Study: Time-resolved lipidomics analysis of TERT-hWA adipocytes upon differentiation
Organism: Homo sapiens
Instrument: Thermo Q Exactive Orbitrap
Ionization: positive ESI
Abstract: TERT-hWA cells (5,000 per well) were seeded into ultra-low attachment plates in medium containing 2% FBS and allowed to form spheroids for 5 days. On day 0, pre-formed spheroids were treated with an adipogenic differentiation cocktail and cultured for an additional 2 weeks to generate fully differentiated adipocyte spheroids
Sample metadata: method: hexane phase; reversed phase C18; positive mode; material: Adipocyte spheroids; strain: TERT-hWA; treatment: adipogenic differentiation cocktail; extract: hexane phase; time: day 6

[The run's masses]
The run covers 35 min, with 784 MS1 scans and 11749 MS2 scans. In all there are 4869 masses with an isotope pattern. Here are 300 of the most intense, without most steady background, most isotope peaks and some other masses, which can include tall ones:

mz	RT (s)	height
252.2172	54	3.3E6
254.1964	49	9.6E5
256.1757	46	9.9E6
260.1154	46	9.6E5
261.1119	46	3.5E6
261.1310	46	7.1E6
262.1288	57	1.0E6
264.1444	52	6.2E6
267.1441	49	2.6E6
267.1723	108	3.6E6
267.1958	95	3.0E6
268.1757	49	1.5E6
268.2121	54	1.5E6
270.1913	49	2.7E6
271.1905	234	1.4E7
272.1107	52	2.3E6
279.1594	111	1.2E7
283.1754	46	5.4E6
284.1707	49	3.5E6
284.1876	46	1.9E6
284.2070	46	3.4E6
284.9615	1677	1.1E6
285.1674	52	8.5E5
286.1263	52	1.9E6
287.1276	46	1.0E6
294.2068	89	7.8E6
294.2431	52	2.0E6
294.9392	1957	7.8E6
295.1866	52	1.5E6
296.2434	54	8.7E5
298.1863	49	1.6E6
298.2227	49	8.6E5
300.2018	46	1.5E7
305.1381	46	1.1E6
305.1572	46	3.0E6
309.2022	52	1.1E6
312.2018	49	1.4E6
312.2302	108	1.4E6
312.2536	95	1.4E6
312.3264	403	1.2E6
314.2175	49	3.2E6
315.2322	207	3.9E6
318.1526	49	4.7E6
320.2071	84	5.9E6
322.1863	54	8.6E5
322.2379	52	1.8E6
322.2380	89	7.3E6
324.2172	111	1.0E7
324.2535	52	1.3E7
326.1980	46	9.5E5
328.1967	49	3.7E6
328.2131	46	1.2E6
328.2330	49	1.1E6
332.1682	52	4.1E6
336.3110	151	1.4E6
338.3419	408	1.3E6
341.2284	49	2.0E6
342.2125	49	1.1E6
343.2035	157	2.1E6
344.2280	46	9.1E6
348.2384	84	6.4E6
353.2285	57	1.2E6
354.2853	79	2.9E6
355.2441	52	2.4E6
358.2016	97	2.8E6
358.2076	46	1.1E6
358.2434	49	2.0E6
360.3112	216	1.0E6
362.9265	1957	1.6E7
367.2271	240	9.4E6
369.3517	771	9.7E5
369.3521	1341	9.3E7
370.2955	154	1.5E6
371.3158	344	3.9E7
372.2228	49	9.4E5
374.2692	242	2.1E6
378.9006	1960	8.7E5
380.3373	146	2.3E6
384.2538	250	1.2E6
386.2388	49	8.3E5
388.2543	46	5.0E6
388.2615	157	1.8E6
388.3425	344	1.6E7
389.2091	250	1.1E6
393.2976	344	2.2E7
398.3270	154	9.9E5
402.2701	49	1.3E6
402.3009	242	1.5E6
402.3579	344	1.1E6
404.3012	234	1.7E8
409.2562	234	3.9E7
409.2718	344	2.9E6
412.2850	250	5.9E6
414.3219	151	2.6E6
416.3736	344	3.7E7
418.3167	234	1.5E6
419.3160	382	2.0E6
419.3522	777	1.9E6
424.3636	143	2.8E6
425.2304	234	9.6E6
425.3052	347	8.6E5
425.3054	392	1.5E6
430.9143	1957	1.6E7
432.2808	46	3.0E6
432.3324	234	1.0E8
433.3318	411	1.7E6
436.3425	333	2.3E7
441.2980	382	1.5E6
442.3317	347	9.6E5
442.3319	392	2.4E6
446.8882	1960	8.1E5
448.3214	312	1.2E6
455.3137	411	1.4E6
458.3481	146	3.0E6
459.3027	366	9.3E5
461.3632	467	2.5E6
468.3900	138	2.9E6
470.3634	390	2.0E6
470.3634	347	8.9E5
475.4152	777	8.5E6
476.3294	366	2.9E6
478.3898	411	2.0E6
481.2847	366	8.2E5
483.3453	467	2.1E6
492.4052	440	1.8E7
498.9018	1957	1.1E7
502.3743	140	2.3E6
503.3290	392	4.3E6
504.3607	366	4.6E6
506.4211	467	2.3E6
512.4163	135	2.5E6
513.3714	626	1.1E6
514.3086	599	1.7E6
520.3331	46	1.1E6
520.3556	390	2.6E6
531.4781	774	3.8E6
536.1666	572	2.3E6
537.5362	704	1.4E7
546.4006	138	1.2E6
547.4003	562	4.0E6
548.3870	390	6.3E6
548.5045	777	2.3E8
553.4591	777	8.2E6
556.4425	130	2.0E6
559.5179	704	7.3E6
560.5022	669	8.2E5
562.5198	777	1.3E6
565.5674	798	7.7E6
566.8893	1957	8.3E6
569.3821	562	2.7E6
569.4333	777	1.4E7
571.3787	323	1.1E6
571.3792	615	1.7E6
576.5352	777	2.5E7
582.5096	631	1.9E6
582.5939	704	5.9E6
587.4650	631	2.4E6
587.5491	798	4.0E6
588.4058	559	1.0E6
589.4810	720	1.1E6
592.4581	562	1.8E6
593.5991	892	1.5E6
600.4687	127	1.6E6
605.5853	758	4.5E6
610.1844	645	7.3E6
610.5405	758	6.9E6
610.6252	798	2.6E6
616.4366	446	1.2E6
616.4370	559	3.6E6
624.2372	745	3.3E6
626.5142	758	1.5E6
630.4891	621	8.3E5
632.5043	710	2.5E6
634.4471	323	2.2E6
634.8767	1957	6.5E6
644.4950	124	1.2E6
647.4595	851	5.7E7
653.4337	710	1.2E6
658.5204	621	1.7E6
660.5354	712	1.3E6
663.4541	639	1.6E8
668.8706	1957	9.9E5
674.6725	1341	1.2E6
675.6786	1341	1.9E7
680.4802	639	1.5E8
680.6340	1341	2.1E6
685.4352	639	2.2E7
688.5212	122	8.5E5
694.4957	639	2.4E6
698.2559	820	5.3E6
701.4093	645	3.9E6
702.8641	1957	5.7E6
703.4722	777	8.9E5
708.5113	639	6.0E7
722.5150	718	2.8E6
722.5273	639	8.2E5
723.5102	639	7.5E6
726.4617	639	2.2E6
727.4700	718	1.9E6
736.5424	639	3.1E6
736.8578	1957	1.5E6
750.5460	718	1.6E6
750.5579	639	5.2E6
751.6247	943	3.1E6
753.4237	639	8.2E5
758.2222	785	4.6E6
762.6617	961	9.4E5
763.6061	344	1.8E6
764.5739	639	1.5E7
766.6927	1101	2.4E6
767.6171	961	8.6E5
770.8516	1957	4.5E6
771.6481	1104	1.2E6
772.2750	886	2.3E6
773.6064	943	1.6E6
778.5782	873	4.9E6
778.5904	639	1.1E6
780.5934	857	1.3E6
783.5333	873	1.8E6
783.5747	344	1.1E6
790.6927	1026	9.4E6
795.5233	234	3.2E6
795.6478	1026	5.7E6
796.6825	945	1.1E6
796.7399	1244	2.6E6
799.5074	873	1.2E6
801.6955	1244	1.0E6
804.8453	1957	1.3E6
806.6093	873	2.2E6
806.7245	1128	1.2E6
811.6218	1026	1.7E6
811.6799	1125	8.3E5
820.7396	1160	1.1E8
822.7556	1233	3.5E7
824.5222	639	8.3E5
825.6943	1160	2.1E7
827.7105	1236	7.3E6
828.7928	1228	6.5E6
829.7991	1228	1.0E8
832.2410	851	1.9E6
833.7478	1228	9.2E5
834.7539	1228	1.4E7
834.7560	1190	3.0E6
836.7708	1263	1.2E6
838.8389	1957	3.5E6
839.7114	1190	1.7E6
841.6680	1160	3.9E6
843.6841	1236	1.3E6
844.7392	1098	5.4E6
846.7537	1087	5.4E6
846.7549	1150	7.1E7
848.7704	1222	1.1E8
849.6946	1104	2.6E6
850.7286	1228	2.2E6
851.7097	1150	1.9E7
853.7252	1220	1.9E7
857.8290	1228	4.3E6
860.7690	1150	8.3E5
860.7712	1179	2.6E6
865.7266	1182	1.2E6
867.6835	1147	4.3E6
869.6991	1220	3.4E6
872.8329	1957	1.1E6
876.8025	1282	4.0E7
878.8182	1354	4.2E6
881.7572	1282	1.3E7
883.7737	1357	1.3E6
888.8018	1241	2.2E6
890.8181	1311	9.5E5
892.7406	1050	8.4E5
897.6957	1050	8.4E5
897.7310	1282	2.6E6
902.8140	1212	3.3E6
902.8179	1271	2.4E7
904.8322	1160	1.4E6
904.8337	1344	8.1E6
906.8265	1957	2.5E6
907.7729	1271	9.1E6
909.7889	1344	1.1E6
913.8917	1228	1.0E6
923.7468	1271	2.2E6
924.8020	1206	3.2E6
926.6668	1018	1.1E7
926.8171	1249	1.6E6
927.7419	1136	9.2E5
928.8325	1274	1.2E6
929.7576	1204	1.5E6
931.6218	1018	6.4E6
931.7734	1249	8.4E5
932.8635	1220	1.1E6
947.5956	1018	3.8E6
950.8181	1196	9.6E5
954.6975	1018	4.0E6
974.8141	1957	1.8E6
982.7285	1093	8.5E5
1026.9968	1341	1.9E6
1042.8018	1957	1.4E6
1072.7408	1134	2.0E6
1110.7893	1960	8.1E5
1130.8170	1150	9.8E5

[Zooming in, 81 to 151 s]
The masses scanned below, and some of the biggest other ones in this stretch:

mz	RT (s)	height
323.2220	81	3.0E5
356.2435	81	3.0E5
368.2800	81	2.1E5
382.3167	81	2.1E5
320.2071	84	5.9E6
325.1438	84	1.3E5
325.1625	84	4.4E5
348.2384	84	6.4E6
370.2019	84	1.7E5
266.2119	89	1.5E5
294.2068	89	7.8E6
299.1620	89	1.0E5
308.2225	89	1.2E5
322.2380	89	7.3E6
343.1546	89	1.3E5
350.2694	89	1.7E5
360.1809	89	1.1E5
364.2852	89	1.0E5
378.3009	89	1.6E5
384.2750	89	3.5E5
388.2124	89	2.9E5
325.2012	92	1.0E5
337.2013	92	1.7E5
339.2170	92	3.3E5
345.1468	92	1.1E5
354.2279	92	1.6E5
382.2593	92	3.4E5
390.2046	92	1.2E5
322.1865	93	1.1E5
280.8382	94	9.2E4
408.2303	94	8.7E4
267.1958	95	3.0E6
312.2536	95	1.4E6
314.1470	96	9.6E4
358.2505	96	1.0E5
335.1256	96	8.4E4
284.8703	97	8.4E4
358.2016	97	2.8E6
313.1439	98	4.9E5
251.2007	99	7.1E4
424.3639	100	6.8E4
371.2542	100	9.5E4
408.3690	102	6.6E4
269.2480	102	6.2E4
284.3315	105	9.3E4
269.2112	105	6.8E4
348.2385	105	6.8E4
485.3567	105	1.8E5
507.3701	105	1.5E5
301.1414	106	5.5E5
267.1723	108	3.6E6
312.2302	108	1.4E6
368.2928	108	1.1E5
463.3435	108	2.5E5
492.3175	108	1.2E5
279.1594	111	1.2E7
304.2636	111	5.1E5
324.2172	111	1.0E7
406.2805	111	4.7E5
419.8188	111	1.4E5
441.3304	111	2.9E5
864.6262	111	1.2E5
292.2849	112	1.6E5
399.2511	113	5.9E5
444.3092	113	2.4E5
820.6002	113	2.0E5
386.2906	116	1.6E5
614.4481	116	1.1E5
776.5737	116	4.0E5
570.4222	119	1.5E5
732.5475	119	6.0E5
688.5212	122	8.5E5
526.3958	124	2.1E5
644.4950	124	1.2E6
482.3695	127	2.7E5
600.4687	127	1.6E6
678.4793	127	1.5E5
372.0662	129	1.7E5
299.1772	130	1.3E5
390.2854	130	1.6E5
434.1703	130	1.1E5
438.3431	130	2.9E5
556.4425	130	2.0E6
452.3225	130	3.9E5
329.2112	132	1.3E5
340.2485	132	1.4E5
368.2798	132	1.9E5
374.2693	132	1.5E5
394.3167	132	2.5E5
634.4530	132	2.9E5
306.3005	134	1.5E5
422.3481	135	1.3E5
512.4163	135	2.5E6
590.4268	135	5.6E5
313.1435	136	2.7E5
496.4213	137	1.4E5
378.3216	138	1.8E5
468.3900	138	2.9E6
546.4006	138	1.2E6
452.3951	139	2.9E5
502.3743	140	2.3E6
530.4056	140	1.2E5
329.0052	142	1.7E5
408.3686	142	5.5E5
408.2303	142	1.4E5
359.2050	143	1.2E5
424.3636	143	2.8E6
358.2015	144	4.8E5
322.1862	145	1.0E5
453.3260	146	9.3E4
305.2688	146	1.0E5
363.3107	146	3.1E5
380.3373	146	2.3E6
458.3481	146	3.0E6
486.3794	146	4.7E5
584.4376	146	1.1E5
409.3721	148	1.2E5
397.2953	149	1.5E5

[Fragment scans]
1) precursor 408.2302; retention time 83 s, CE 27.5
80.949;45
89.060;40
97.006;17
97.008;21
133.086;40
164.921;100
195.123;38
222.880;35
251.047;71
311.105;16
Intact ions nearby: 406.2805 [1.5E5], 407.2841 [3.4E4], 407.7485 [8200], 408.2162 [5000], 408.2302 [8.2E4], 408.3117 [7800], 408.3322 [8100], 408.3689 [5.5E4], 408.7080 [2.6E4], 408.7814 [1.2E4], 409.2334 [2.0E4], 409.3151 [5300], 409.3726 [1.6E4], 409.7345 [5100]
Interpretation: By mass alone: 133.086 C6H13O3+, 89.060 C4H9O2+. Commonly read as 133.086 (polyethylene glycol unit), 89.060 (polyethylene glycol unit), though other structures fit. Formula: undetermined. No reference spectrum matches. The spectrum may be mixed.

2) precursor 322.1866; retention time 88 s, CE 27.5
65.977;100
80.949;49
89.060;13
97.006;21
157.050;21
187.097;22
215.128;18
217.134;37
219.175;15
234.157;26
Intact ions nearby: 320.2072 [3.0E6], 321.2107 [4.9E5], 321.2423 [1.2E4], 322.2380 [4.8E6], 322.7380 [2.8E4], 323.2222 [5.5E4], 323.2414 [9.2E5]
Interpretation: By mass alone: 89.060 C4H9O2+. Formula: undetermined. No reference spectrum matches. The spectrum may be mixed.

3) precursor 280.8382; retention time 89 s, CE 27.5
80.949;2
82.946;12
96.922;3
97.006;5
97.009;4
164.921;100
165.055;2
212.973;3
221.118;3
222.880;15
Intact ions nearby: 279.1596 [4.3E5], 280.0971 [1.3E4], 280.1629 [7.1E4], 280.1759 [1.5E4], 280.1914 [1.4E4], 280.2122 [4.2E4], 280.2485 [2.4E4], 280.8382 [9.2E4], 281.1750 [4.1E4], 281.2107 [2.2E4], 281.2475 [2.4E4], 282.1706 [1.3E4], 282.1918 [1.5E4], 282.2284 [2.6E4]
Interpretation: Likely inorganic or metal-containing ion. The spectrum may be mixed.

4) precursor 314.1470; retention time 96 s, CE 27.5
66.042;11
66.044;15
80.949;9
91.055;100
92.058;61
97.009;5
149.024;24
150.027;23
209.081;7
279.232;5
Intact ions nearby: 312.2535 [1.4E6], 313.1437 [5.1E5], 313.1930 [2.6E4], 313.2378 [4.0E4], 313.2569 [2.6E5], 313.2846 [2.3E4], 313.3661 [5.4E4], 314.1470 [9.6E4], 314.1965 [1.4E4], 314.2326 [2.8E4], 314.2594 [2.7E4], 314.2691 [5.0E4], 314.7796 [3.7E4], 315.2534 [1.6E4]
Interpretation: Likely Benzyl butyl phthalate, CCCCOC(=O)c1ccccc1C(=O)OCc1ccccc1 or a close isomer (C19H20O4, [M+H]+). Likely class: Benzene and substituted derivatives. What was isolated is the M+1 isotope of that ion. The spectrum may be mixed.

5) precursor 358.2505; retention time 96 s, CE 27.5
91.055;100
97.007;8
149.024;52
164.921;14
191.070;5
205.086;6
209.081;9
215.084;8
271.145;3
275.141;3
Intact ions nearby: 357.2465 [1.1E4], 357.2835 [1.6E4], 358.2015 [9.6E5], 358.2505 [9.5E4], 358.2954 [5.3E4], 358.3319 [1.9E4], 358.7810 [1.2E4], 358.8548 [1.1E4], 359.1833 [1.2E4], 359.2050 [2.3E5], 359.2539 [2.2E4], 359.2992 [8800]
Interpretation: By mass alone: 149.024 C8H5O3+, 91.055 C7H7+. Commonly read as 149.024 (phthalate), 91.055 (benzyl or tropylium), though other structures fit. Tentative formulas, best first: C19H37NO3P+, score 0.16. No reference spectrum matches. The spectrum may be mixed.

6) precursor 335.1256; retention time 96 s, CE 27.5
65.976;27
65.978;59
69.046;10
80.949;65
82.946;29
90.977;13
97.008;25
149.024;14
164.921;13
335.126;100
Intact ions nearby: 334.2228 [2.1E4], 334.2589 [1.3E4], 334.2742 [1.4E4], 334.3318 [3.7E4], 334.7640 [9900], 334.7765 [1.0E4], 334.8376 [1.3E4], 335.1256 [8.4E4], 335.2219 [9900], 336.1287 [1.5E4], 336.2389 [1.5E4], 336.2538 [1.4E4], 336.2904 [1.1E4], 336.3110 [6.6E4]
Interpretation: Best ion formula, uncertain: C19H20NaO4+. This ion alone may not settle the call. Much of the strong signal is not assigned to this ion.

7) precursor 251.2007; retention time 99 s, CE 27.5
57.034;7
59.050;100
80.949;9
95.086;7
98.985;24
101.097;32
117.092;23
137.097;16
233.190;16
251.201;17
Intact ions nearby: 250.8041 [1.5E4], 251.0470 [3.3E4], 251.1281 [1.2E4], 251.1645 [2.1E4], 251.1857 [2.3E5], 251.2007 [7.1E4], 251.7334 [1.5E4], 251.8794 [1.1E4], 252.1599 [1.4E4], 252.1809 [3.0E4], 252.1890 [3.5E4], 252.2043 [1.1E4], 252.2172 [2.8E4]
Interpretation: C16H27O2+; most likely C16H26O2 as [M+H]+. No structure assigned. The spectrum may be mixed.
Fragment ions: 57.034: C3H5O+; 59.050: C3H7O+; 95.086: C7H11+; 101.097: C6H13O+; 117.092: C6H13O2+; 137.097: C9H13O+; 233.190: C16H25O+ (loss of H2O); 251.201: C16H27O2+ precursor
Chance of each structure for C16H26O2 [M+H]+: Sclareolide, CC1(C)CCCC2(C)C1CCC1(C)OC(=O)CC12 (6%); CC1(C)OC2(O)C3CCCCC3C3CCC1C32C (4%); none of these (90%)

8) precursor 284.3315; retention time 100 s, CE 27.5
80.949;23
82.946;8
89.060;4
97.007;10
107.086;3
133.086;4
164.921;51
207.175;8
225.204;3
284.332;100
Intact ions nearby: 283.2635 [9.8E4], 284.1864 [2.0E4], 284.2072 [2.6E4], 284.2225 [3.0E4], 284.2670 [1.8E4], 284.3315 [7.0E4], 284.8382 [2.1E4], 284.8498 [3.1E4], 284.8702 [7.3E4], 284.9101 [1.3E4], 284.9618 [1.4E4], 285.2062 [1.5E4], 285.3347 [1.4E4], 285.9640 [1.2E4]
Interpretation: Formula: undetermined. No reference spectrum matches. The spectrum may be mixed.

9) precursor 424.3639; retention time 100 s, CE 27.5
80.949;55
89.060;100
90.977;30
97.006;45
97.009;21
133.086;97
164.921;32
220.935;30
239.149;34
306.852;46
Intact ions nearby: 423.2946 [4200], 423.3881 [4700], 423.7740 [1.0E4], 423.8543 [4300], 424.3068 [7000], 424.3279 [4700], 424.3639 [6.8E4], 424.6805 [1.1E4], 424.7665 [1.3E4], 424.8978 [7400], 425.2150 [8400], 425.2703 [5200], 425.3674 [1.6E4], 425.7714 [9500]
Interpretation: Likely Laureth-5, CCCCCCCCCCCCOCCOCCOCCOCCOCCO or a close isomer (C22H46O6, [M+NH4]+). Much of the strong signal is not assigned to this ion.

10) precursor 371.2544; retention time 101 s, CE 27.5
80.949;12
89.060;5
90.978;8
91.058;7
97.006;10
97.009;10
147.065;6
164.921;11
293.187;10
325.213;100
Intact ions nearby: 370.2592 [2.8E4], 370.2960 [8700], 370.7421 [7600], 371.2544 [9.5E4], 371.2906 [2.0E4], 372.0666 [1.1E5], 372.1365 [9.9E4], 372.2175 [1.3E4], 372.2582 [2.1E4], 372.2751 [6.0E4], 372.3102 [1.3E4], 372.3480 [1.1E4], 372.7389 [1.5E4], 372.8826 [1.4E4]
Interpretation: Best ion formula, uncertain: C19H35N2O5+. This ion alone may not settle the call.
Fragment ions: 147.065: C6H11O4+; 293.187: C16H25N2O3+; 325.213: C17H29N2O4+ (loss of C2H6O)

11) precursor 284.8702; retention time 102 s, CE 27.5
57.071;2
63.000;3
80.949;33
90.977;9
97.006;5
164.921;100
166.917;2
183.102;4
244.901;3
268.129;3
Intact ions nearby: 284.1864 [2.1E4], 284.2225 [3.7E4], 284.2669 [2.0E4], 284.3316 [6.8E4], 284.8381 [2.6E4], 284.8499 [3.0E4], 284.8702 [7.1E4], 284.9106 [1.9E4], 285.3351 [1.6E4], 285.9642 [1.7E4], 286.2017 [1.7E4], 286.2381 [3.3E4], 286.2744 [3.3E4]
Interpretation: Likely inorganic or metal-containing ion. The spectrum may be mixed.

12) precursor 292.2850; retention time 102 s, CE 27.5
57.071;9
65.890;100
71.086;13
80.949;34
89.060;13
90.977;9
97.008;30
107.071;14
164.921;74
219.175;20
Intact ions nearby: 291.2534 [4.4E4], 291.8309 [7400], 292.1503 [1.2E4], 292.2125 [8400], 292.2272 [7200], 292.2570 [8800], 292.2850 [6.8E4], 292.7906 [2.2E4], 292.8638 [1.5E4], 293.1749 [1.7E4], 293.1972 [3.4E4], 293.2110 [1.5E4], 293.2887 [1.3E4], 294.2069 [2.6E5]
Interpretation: Best ion formula, uncertain: C16H38NO3+. Much of the strong signal is not assigned to this ion.

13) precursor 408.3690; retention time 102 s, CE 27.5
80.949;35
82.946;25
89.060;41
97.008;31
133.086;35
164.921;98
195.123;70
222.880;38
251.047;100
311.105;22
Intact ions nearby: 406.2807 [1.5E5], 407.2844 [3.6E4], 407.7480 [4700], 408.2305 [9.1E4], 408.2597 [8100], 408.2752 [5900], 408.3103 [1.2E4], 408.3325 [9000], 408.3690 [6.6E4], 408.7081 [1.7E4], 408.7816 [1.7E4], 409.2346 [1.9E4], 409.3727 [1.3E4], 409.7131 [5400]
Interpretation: Best ion formula, uncertain: C22H50NO5+. The call may need more than this one scan. Much of the strong signal is not assigned to this ion. The spectrum may be mixed.

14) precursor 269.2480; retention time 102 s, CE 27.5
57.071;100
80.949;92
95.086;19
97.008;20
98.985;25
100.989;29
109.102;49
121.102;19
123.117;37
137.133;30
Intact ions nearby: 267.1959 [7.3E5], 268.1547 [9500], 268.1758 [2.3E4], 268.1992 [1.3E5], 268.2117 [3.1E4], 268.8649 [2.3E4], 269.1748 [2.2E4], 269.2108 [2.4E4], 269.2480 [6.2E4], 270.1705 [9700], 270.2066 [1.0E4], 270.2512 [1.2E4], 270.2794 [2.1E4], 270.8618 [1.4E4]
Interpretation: C17H33O2+; most likely C17H32O2 as [M+H]+. No structure assigned. The spectrum may be mixed.
Fragment ions: 57.071: C4H9+; 95.086: C7H11+; 109.102: C8H13+; 121.102: C9H13+; 123.117: C9H15+; 137.133: C10H17+

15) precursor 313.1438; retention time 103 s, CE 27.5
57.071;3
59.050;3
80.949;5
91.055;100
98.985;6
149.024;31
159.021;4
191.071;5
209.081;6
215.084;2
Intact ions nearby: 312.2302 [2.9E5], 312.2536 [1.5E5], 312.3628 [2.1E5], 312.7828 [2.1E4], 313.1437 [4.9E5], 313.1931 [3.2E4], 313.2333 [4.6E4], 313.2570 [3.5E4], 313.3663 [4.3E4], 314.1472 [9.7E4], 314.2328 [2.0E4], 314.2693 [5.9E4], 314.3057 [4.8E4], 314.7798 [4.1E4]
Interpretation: Likely Benzyl butyl phthalate, CCCCOC(=O)c1ccccc1C(=O)OCc1ccccc1 or a close isomer (C19H20O4, [M+H]+). Likely class: Benzene and substituted derivatives.
Fragment ions: 91.055: C7H7+; 149.024: C8H5O3+; 191.071: C11H11O3+; 209.081: C11H13O4+

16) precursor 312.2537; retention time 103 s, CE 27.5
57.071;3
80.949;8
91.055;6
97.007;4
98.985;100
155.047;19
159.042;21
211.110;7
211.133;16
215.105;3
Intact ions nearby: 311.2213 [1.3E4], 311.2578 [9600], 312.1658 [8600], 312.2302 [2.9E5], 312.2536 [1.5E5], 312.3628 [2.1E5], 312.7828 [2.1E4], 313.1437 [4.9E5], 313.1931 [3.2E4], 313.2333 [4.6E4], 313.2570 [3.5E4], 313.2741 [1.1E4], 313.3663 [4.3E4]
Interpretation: Ion formula C18H34NO3+; adduct and structure open. This scan alone may not settle the call. Much of the strong signal is not assigned to this ion. The spectrum may be mixed.

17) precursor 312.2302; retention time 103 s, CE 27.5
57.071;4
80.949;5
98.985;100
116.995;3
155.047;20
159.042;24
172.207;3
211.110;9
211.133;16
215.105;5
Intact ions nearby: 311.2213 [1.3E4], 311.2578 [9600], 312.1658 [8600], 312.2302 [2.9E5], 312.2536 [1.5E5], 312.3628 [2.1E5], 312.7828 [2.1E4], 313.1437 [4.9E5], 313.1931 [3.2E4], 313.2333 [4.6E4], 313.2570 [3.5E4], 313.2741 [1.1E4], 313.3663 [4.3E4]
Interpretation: Best ion formula, uncertain: C14H35NO4P+. Likely class: Organic phosphoric acids and derivatives. The spectrum may be mixed.
Fragment ions: 98.985: H4O4P+; 155.047: C4H12O4P+; 211.110: C8H20O4P+
Chance of each structure for C14H31O4P [M+NH4]+: dibutyl hexyl phosphate, CCCCCCOP(=O)(OCCCC)OCCCC (11%); butyl ethyl octyl phosphate, CCCCCCCCOP(=O)(OCC)OCCCC (4%); none of these (85%)

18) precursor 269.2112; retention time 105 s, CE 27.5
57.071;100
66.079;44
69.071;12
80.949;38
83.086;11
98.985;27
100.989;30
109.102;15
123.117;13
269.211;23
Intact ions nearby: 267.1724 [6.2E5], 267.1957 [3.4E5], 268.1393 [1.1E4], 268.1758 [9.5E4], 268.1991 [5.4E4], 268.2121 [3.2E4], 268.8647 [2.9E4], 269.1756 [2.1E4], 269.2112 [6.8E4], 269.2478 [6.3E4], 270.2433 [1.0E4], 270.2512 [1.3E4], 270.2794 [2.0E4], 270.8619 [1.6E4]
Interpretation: Best ion formula, uncertain: C16H29O3+. The spectrum may be mixed.
Fragment ions: 57.071: C4H9+; 69.071: C5H9+; 83.086: C6H11+; 109.102: C8H13+; 123.117: C9H15+; 269.211: C16H29O3+ precursor

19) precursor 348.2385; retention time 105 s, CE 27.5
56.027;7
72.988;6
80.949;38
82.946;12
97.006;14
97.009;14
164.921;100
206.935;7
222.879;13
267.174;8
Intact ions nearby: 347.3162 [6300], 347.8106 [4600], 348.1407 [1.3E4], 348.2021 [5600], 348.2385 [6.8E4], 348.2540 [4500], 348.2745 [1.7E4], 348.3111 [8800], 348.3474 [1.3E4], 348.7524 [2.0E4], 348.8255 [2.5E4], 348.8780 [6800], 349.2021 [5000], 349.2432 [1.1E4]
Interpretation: Best ion formula, uncertain: C17H34NO6+. The call may need more than this one scan. Much of the strong signal is not assigned to this ion. The spectrum may be mixed.

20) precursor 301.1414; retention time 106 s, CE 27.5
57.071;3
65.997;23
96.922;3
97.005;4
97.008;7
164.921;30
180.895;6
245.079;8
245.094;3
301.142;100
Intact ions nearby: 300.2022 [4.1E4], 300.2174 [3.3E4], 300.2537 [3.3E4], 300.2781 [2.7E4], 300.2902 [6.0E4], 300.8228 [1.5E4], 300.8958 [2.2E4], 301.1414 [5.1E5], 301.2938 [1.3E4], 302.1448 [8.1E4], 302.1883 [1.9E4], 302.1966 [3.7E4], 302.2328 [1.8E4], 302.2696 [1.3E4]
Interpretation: Ion formula C16H22NaO4+; adduct and structure open. This ion alone may not settle the call.

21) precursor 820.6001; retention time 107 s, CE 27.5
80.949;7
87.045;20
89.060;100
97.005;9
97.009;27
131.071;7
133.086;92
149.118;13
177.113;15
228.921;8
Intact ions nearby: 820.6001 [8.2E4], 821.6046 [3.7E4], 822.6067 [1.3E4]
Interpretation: Best ion formula, uncertain: C40H86NO15+.
Fragment ions: 87.045: C4H7O2+; 89.060: C4H9O2+; 131.071: C6H11O3+; 133.086: C6H13O3+; 149.118: C7H17O3+; 177.113: C8H17O4+
Chance of each structure for C40H82O15 [M+NH4]+: CCCCCCCCCCCCOCCOCCOCCOCCOCCOCCOCCOCCOCCOCCOCCOCCOCCOCCO (50%); none of these (50%)

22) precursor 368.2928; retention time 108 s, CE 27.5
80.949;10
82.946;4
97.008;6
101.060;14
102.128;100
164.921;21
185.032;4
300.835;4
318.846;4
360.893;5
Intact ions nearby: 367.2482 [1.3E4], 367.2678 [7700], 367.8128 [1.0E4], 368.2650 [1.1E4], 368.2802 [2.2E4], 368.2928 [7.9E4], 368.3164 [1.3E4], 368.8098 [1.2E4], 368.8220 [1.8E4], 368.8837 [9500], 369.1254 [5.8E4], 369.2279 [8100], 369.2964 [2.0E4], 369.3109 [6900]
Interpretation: By mass alone: 102.128 C6H16N+, 101.060 C5H9O2+. Formula: undetermined. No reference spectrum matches.

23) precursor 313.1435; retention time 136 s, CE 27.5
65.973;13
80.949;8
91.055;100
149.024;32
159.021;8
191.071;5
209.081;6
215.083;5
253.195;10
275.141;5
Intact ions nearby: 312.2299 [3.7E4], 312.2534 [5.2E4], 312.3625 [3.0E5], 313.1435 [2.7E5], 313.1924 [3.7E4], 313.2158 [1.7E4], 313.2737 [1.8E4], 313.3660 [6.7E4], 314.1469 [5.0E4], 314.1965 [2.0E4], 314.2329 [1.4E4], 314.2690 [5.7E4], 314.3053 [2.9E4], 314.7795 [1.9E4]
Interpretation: Likely Benzyl butyl phthalate, CCCCOC(=O)c1ccccc1C(=O)OCc1ccccc1 or a close isomer (C19H20O4, [M+H]+).
Fragment ions: 91.055: C7H7+; 149.024: C8H5O3+; 191.071: C11H11O3+; 209.081: C11H13O4+

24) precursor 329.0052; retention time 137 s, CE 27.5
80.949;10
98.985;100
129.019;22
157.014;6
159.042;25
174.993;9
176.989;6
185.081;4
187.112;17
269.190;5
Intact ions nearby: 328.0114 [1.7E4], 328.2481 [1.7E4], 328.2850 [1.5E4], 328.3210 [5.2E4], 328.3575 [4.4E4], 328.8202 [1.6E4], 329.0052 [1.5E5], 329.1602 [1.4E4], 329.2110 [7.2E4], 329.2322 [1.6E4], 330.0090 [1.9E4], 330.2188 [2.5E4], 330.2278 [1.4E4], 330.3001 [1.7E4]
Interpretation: Best ion formula, uncertain: C9H19Cl3O4P+. What was isolated is the M+2 isotope of that ion. The spectrum may be mixed.

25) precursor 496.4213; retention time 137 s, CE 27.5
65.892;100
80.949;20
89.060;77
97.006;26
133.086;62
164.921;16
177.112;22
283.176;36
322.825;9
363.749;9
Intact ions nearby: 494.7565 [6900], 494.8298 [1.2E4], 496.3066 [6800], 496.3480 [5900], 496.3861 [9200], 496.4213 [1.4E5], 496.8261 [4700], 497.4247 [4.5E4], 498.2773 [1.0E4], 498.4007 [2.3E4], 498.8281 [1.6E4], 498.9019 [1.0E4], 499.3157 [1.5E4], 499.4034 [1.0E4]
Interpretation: C26H58NO7+; most likely C26H54O7 as [M+NH4]+. No structure assigned. This scan alone may not settle the call.
Fragment ions: 283.176: C12H27O7+
Chance of each structure for C26H54O7 [M+NH4]+: 3,6,9,12,15,18-Hexaoxadotriacontan-1-ol, CCCCCCCCCCCCCCOCCOCCOCCOCCOCCOCCO (28%); CCCCCCCCCCCCC(C)OCCOCCOCCOCCOCCOCCO (in silico) (5%); none of these (67%)

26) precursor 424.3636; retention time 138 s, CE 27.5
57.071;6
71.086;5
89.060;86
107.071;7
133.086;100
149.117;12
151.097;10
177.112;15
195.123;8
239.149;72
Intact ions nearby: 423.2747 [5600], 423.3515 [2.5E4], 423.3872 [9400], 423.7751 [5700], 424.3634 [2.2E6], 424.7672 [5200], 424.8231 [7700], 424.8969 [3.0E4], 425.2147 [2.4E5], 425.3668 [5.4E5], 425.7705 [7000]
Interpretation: Likely Laureth-5, CCCCCCCCCCCCOCCOCCOCCOCCOCCO or a close isomer (C22H46O6, [M+NH4]+). Likely class: Organooxygen compounds.
Fragment ions: 57.071: C4H9+; 71.086: C5H11+; 107.071: C4H11O3+; 149.117: C7H17O3+; 151.097: C6H15O4+; 195.123: C8H19O5+; 239.149: C10H23O6+
Chance of each structure for C22H46O6 [M+NH4]+: Laureth-5, CCCCCCCCCCCCOCCOCCOCCOCCOCCO (48%); CCCCCCCCCCC(C)OCCOCCOCCOCCOCCO (17%); CCCCCCCCCC(CC)OCCOCCOCCOCCOCCO (9%); CCCCCCCC(CCCC)OCCOCCOCCOCCOCCO (4%); none of these (22%)

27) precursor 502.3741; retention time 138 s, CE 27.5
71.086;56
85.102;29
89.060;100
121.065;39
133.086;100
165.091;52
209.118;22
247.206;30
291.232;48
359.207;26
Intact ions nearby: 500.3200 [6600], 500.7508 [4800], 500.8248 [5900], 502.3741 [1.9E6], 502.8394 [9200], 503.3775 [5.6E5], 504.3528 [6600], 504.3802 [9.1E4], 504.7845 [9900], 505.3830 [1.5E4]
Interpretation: C27H52NO7+; most likely C27H48O7 as [M+NH4]+. No structure assigned. Likely class: Benzene and substituted derivatives.
Fragment ions: 71.086: C5H11+; 85.102: C6H13+; 121.065: C8H9O+; 165.091: C10H13O2+; 209.118: C12H17O3+; 247.206: C17H27O+; 359.207: C18H31O7+
Chance of each structure for C27H48O7 [M+NH4]+: CCCCCCC(C)(C)c1ccc(OCCOCCOCCOCCOCCOCCO)cc1 (21%); CCCCCCCCCc1ccc(OCCOCCOCCOCCOCCOCCO)cc1 (14%); none of these (65%)

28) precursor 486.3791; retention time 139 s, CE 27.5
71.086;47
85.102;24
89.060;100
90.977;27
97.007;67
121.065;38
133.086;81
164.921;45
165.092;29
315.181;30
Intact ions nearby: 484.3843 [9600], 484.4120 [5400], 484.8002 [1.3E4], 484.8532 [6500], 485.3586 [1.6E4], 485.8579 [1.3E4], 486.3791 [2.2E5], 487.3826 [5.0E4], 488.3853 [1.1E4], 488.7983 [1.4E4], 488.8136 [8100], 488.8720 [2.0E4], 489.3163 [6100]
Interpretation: C27H52NO6+; most likely C27H48O6 as [M+NH4]+. No structure assigned. This scan alone may not settle the call.
Fragment ions: 71.086: C5H11+; 85.102: C6H13+; 121.065: C8H9O+; 165.092: C10H13O2+; 315.181: C16H27O6+

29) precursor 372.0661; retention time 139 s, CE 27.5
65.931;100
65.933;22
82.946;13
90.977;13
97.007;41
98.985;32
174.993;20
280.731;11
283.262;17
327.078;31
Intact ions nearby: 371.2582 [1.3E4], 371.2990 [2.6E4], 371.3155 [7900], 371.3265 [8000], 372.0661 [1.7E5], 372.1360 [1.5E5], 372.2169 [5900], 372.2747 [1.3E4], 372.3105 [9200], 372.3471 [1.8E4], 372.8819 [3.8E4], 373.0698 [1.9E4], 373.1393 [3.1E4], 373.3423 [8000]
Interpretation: Likely inorganic or metal-containing ion. This scan alone may not settle the call. The spectrum may be mixed.

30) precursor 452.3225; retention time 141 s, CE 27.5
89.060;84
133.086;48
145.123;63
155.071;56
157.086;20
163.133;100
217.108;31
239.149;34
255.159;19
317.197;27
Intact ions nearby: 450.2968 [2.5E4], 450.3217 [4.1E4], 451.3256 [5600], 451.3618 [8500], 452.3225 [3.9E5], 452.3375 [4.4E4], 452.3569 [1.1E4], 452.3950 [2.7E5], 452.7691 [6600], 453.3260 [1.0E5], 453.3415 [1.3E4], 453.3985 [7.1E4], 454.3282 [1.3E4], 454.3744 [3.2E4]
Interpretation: Likely Bis[2-(2-butoxyethoxy)ethyl] hexandioate, CCCCOCCOCCOC(=O)CCCCC(=O)OCCOCCOCCCC (C22H42O8, [M+NH4]+).
Fragment ions: 89.060: C4H9O2+; 133.086: C6H13O3+; 145.123: C8H17O2+; 155.071: C8H11O3+; 157.086: C8H13O3+; 163.133: C8H19O3+; 217.108: C10H17O5+; 239.149: C10H23O6+
Chance of each structure for C22H42O8 [M+NH4]+: Bis[2-(2-butoxyethoxy)ethyl] hexandioate, CCCCOCCOCCOC(=O)CCCCC(=O)OCCOCCOCCCC (71%); none of these (29%)

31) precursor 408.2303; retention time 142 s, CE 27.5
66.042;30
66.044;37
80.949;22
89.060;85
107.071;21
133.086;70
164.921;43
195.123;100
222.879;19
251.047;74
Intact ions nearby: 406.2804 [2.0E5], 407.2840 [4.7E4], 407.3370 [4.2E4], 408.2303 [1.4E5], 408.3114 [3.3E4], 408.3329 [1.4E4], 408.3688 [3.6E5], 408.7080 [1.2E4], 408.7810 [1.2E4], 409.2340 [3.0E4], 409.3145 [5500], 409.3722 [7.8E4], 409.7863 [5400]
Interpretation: By mass alone: 133.086 C6H13O3+, 107.071 C4H11O3+, 89.060 C4H9O2+. Commonly read as 133.086 (polyethylene glycol unit), 89.060 (polyethylene glycol unit), though other structures fit. Formula: undetermined. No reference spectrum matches. The spectrum may be mixed.

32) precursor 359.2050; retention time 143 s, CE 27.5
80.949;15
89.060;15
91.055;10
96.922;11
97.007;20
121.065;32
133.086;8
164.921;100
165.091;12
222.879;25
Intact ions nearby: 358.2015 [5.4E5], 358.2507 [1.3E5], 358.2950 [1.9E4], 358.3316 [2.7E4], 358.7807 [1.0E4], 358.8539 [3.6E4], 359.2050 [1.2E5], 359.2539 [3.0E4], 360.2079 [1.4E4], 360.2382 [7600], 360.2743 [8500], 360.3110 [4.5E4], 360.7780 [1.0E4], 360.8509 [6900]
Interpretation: Ion formula C21H28NO4+; adduct and structure open. What was isolated is the M+1 isotope of that ion.

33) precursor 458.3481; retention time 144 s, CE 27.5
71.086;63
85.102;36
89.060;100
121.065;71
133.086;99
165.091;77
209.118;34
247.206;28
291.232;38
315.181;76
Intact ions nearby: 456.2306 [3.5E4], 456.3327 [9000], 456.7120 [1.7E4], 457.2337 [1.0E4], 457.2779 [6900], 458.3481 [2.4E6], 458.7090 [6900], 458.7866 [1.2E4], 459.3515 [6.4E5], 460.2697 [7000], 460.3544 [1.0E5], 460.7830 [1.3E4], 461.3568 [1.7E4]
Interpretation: C25H48NO6+; most likely C25H44O6 as [M+NH4]+. No structure assigned. Likely class: Benzene and substituted derivatives.
Fragment ions: 71.086: C5H11+; 85.102: C6H13+; 121.065: C8H9O+; 165.091: C10H13O2+; 209.118: C12H17O3+; 247.206: C17H27O+; 315.181: C16H27O6+
Chance of each structure for C25H44O6 [M+NH4]+: CCCCCCC(C)(C)c1ccc(OCCOCCOCCOCCOCCO)cc1 (28%); CCCCCCCCCc1ccc(OCCOCCOCCOCCOCCO)cc1 (14%); none of these (58%)

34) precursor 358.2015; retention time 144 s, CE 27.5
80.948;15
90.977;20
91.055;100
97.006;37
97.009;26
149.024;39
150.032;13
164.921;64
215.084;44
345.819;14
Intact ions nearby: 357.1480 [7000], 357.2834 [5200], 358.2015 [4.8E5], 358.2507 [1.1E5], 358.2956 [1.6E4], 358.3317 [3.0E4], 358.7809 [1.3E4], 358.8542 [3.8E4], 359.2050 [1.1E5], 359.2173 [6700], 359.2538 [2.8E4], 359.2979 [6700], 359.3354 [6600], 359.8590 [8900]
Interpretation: Ion formula C21H28NO4+; adduct and structure open. This scan alone may not settle the call. Much of the strong signal is not assigned to this ion.

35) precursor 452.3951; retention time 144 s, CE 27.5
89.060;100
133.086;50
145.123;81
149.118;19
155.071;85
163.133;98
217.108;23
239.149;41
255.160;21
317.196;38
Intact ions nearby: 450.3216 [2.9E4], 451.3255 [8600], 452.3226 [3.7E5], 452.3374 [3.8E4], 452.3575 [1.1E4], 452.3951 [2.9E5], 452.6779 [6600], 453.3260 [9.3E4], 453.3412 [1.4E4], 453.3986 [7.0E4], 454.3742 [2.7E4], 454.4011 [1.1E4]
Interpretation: C24H54NO6+; most likely C24H50O6 as [M+NH4]+. No structure assigned. The spectrum may be mixed.
Fragment ions: 145.123: C8H17O2+; 149.118: C7H17O3+; 155.071: C8H11O3+; 163.133: C8H19O3+; 239.149: C10H23O6+
Chance of each structure for C24H50O6 [M+NH4]+: CCCCCCCCCCCCCCOCCOCCOCCOCCOCCO (19%); CCCCCCCCCCOCCOCCOCCOCCOCCOCCCC (9%); none of these (72%)

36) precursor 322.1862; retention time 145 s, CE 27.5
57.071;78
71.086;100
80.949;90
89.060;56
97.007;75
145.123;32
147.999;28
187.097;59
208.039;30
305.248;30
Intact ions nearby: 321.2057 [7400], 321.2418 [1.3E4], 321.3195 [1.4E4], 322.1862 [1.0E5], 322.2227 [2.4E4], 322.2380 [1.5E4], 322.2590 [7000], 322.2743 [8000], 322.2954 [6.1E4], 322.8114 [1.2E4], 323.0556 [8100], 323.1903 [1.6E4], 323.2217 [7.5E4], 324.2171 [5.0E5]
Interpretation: Best ion formula, uncertain: C14H28NO7+. The call may need more than this one scan. Much of the strong signal is not assigned to this ion. The spectrum may be mixed.

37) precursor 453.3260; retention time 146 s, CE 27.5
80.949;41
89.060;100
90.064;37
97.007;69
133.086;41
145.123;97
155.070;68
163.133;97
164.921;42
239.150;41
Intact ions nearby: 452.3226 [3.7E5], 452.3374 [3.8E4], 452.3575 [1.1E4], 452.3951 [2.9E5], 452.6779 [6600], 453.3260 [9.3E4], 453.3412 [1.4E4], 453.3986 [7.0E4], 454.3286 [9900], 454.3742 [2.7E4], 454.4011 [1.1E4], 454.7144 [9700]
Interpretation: Tentatively Bis[2-(2-butoxyethoxy)ethyl] hexandioate, CCCCOCCOCCOC(=O)CCCCC(=O)OCCOCCOCCCC (C22H42O8, [M+NH4]+). What was isolated is the M+1 isotope of that ion.

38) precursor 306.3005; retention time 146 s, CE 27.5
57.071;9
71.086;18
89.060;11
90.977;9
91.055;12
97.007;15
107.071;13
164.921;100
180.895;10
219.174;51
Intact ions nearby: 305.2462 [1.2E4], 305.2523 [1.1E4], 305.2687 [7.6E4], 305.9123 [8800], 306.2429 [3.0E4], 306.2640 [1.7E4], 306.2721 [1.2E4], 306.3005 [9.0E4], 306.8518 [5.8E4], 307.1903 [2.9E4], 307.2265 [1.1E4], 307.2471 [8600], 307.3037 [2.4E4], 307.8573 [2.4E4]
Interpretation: C17H40NO3+; most likely C17H36O3 as [M+NH4]+. No structure assigned. Much of the strong signal is not assigned to this ion. The spectrum may be mixed.

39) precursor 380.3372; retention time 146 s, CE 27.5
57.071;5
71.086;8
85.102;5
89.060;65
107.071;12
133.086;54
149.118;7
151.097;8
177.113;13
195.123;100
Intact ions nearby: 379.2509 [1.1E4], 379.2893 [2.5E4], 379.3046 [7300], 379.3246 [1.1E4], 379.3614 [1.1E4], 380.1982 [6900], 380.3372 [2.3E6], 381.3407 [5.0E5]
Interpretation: Tentatively 3,6,9,12-Tetraoxatetracosan-1-ol, CCCCCCCCCCCCOCCOCCOCCOCCO or a related isomer (C20H42O5, [M+NH4]+). Likely class: Organooxygen compounds.
Fragment ions: 57.071: C4H9+; 71.086: C5H11+; 85.102: C6H13+; 107.071: C4H11O3+; 149.118: C7H17O3+; 151.097: C6H15O4+; 195.123: C8H19O5+

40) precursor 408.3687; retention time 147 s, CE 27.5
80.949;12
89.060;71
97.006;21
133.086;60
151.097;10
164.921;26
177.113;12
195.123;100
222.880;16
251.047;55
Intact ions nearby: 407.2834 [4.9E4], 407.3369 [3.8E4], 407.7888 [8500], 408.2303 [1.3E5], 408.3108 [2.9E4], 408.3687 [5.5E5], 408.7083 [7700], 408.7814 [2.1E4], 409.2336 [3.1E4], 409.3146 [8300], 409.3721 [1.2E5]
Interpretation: Best ion formula, uncertain: C22H50NO5+.
Fragment ions: 151.097: C6H15O4+; 195.123: C8H19O5+
Chance of each structure for C22H46O5 [M+NH4]+: 2-[2-[2-(2-tetradecoxyethoxy)ethoxy]ethoxy]ethanol, CCCCCCCCCCCCCCOCCOCCOCCOCCO (39%); CCCCCCCCCCCCC(C)OCCOCCOCCOCCO (in silico) (3%); none of these (58%)

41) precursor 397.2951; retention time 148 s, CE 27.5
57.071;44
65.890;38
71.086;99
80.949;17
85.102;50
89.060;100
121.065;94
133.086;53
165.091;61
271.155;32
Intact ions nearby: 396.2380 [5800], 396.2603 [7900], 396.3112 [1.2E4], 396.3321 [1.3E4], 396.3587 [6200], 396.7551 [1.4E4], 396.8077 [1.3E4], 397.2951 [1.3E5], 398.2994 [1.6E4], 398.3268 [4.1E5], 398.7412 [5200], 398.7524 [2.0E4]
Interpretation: C23H41O5+; most likely C23H40O5 as [M+H]+. No structure assigned.
Fragment ions: 57.071: C4H9+; 71.086: C5H11+; 85.102: C6H13+; 121.065: C8H9O+; 165.091: C10H13O2+; 271.155: C14H23O5+
Chance of each structure for C23H40O5 [M+H]+: CCCCCCC(C)(C)c1ccc(OCCOCCOCCOCCO)cc1 (17%); nonoxynol 4, CCCCCCCCCc1ccc(OCCOCCOCCOCCO)cc1 (15%); none of these (68%)

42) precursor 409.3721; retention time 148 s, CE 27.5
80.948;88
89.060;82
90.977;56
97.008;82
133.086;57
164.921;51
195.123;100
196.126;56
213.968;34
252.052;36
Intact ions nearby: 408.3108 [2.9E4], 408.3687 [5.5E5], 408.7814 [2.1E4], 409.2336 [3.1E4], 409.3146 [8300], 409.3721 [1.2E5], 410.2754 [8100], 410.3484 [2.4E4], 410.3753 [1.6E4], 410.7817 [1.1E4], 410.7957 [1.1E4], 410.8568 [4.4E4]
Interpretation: By mass alone: 133.086 C6H13O3+, 89.060 C4H9O2+. Commonly read as 133.086 (polyethylene glycol unit), 89.060 (polyethylene glycol unit), though other structures fit. Formula: undetermined. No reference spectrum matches.

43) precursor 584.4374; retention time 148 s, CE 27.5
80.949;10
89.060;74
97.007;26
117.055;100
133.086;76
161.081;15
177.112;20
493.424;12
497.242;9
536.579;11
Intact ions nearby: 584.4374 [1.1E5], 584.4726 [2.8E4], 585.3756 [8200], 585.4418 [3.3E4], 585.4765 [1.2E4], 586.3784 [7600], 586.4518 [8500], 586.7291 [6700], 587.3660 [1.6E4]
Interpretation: Tentatively CCCCCCCCCCCCOCCOCCOCCOCCOCCOCCOCCOCC(=O)OC or a related isomer (C29H58O10, [M+NH4]+).
Fragment ions: 89.060: C4H9O2+; 117.055: C5H9O3+; 133.086: C6H13O3+; 161.081: C7H13O4+; 177.112: C8H17O4+

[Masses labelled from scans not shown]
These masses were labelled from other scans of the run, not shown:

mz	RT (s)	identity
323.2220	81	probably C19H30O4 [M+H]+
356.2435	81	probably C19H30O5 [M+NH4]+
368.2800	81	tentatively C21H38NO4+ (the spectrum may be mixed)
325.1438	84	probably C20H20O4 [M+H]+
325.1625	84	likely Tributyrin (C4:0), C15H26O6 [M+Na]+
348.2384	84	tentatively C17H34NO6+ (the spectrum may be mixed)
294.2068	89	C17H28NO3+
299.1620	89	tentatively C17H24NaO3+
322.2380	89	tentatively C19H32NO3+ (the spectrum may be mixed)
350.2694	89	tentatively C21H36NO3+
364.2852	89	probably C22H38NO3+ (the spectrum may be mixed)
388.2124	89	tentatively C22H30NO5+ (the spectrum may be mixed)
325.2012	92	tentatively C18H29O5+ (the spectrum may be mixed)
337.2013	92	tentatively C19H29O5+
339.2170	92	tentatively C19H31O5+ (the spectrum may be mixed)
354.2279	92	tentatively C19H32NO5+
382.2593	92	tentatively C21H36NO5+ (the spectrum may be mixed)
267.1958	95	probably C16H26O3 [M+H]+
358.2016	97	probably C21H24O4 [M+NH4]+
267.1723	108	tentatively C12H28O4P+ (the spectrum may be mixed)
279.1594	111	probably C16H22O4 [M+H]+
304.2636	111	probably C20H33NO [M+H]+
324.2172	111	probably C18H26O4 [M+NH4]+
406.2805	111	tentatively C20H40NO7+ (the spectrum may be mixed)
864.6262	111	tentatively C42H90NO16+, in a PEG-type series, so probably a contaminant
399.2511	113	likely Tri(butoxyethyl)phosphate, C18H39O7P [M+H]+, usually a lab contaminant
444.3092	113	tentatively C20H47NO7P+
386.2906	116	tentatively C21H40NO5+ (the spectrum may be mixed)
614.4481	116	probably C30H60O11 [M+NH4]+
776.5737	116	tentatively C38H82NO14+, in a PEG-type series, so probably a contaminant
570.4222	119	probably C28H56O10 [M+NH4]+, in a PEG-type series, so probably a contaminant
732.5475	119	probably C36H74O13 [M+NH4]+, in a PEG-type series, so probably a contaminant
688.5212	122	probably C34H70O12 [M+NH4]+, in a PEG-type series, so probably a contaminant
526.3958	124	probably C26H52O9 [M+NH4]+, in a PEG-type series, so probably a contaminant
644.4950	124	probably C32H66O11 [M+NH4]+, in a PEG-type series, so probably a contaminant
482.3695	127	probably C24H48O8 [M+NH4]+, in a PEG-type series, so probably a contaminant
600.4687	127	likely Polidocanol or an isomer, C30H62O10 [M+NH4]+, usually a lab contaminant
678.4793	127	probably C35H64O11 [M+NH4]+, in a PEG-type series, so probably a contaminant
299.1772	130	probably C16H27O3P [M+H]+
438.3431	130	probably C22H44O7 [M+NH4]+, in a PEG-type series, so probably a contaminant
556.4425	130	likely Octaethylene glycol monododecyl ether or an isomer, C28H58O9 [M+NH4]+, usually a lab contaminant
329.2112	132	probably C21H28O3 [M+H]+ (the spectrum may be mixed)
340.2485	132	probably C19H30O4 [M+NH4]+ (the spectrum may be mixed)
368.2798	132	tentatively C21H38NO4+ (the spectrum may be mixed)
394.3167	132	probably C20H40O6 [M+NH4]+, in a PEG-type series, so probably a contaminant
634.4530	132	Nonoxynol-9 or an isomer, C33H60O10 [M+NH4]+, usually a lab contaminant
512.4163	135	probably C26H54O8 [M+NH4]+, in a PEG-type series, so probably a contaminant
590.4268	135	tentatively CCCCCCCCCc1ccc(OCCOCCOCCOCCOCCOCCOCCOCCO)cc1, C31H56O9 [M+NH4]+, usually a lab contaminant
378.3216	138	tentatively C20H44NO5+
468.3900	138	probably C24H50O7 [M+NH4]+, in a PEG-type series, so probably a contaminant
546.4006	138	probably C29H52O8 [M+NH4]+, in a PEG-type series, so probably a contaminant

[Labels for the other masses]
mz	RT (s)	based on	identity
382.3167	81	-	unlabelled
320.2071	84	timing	probably [M+NH4]+ of the molecule that gives 325.1625 (likely Tributyrin (C4:0))
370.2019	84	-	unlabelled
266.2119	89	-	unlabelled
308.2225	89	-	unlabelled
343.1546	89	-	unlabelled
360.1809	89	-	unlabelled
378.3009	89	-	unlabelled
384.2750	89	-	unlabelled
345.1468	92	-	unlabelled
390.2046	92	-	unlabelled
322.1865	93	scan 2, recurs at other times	unlabelled (perhaps background, or a peak's tail)
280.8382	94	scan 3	probably an inorganic or metal-containing ion
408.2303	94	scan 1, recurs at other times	unlabelled (perhaps background, or a peak's tail)
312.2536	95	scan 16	probably C18H34NO3+ (the spectrum may be mixed)
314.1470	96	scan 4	perhaps an isotope peak of C19H21O4+
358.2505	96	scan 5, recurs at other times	unlabelled (perhaps background, or a peak's tail)
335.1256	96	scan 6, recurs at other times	tentatively C19H20NaO4+ (the spectrum may be mixed) (perhaps background, or a peak's tail)
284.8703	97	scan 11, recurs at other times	probably an inorganic or metal-containing ion (perhaps background, or a peak's tail)
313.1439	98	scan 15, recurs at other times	likely Benzyl butyl phthalate or an isomer, C19H20O4 [M+H]+, usually a lab contaminant (perhaps background, or a peak's tail)
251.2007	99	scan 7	probably C16H26O2 [M+H]+ (the spectrum may be mixed)
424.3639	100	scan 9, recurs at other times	likely Laureth-5 or an isomer, C22H46O6 [M+NH4]+ (the spectrum may be mixed), usually a lab contaminant (perhaps background, or a peak's tail)
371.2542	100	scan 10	tentatively C19H35N2O5+
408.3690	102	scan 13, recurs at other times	tentatively C22H50NO5+ (the spectrum may be mixed) (perhaps background, or a peak's tail)
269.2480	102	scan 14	probably C17H32O2 [M+H]+ (the spectrum may be mixed)
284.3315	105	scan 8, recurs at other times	unlabelled (perhaps background, or a peak's tail)
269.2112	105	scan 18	tentatively C16H29O3+ (the spectrum may be mixed)
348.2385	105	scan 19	tentatively C17H34NO6+ (the spectrum may be mixed)
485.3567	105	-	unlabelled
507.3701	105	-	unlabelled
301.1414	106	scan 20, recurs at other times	probably C16H22NaO4+ (perhaps background, or a peak's tail)
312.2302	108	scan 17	tentatively C14H35NO4P+ (the spectrum may be mixed)
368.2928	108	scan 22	unlabelled
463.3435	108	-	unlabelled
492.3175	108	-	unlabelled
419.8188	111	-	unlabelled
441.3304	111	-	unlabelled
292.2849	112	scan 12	tentatively C16H38NO3+ (the spectrum may be mixed)
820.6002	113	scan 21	tentatively C40H86NO15+, in a PEG-type series, so probably a contaminant
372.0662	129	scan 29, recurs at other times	probably an inorganic or metal-containing ion (perhaps background, or a peak's tail)
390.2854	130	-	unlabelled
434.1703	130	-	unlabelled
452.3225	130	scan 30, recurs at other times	likely Bis[2-(2-butoxyethoxy)ethyl] hexandioate, C22H42O8 [M+NH4]+, usually a lab contaminant (perhaps background, or a peak's tail)
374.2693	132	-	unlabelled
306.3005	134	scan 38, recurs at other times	probably C17H36O3 [M+NH4]+ (the spectrum may be mixed) (perhaps background, or a peak's tail)
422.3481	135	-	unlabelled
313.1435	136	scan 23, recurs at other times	likely Benzyl butyl phthalate or an isomer, C19H20O4 [M+H]+, usually a lab contaminant (perhaps background, or a peak's tail)
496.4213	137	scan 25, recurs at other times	probably C26H54O7 [M+NH4]+ (perhaps background, or a peak's tail)
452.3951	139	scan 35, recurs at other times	probably C24H50O6 [M+NH4]+ (the spectrum may be mixed) (perhaps background, or a peak's tail)
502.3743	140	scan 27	probably C27H48O7 [M+NH4]+, in a PEG-type series, so probably a contaminant
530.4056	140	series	probably an ethoxylated polymer, in a series with steps of C2H4O
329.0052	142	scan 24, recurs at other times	perhaps an isotope peak of C9H19Cl3O4P+ (perhaps background, or a peak's tail)
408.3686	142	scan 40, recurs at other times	tentatively C22H50NO5+ (perhaps background, or a peak's tail)
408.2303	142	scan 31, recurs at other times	unlabelled (perhaps background, or a peak's tail)
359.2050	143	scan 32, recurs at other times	perhaps an isotope peak of C21H28NO4+ (perhaps background, or a peak's tail)
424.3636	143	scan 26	likely Laureth-5 or an isomer, C22H46O6 [M+NH4]+, usually a lab contaminant
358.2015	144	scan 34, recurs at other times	probably C21H28NO4+ (the spectrum may be mixed) (perhaps background, or a peak's tail)
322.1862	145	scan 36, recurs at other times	tentatively C14H28NO7+ (the spectrum may be mixed) (perhaps background, or a peak's tail)
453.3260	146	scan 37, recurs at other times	perhaps an isotope peak of C22H46NO8+ (perhaps background, or a peak's tail)
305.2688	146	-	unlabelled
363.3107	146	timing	probably [M+H]+ of the molecule that gives 380.3373 (tentatively 3,6,9,12-Tetraoxatetracosan-1-ol or an isomer), usually a lab contaminant
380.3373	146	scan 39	tentatively 3,6,9,12-Tetraoxatetracosan-1-ol or an isomer, C20H42O5 [M+NH4]+, usually a lab contaminant
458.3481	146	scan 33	probably C25H44O6 [M+NH4]+, in a PEG-type series, so probably a contaminant
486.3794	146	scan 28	probably C27H48O6 [M+NH4]+, in a PEG-type series, so probably a contaminant
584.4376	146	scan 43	tentatively CCCCCCCCCCCCOCCOCCOCCOCCOCCOCCOCCOCC(=O)OC or an isomer, C29H58O10 [M+NH4]+, usually a lab contaminant
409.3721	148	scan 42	unlabelled
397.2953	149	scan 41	probably C23H40O5 [M+H]+

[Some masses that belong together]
- At 84 s, 2 masses probably come from one molecule, likely Tributyrin (C4:0) (C15H26O6): 325.1625 [M+Na]+ and 320.2071 [M+NH4]+.
- At 146 s, 2 masses probably come from one molecule, tentatively 3,6,9,12-Tetraoxatetracosan-1-ol or an isomer (C20H42O5), usually a lab contaminant: 380.3373 [M+NH4]+ and 363.3107 [M+H]+.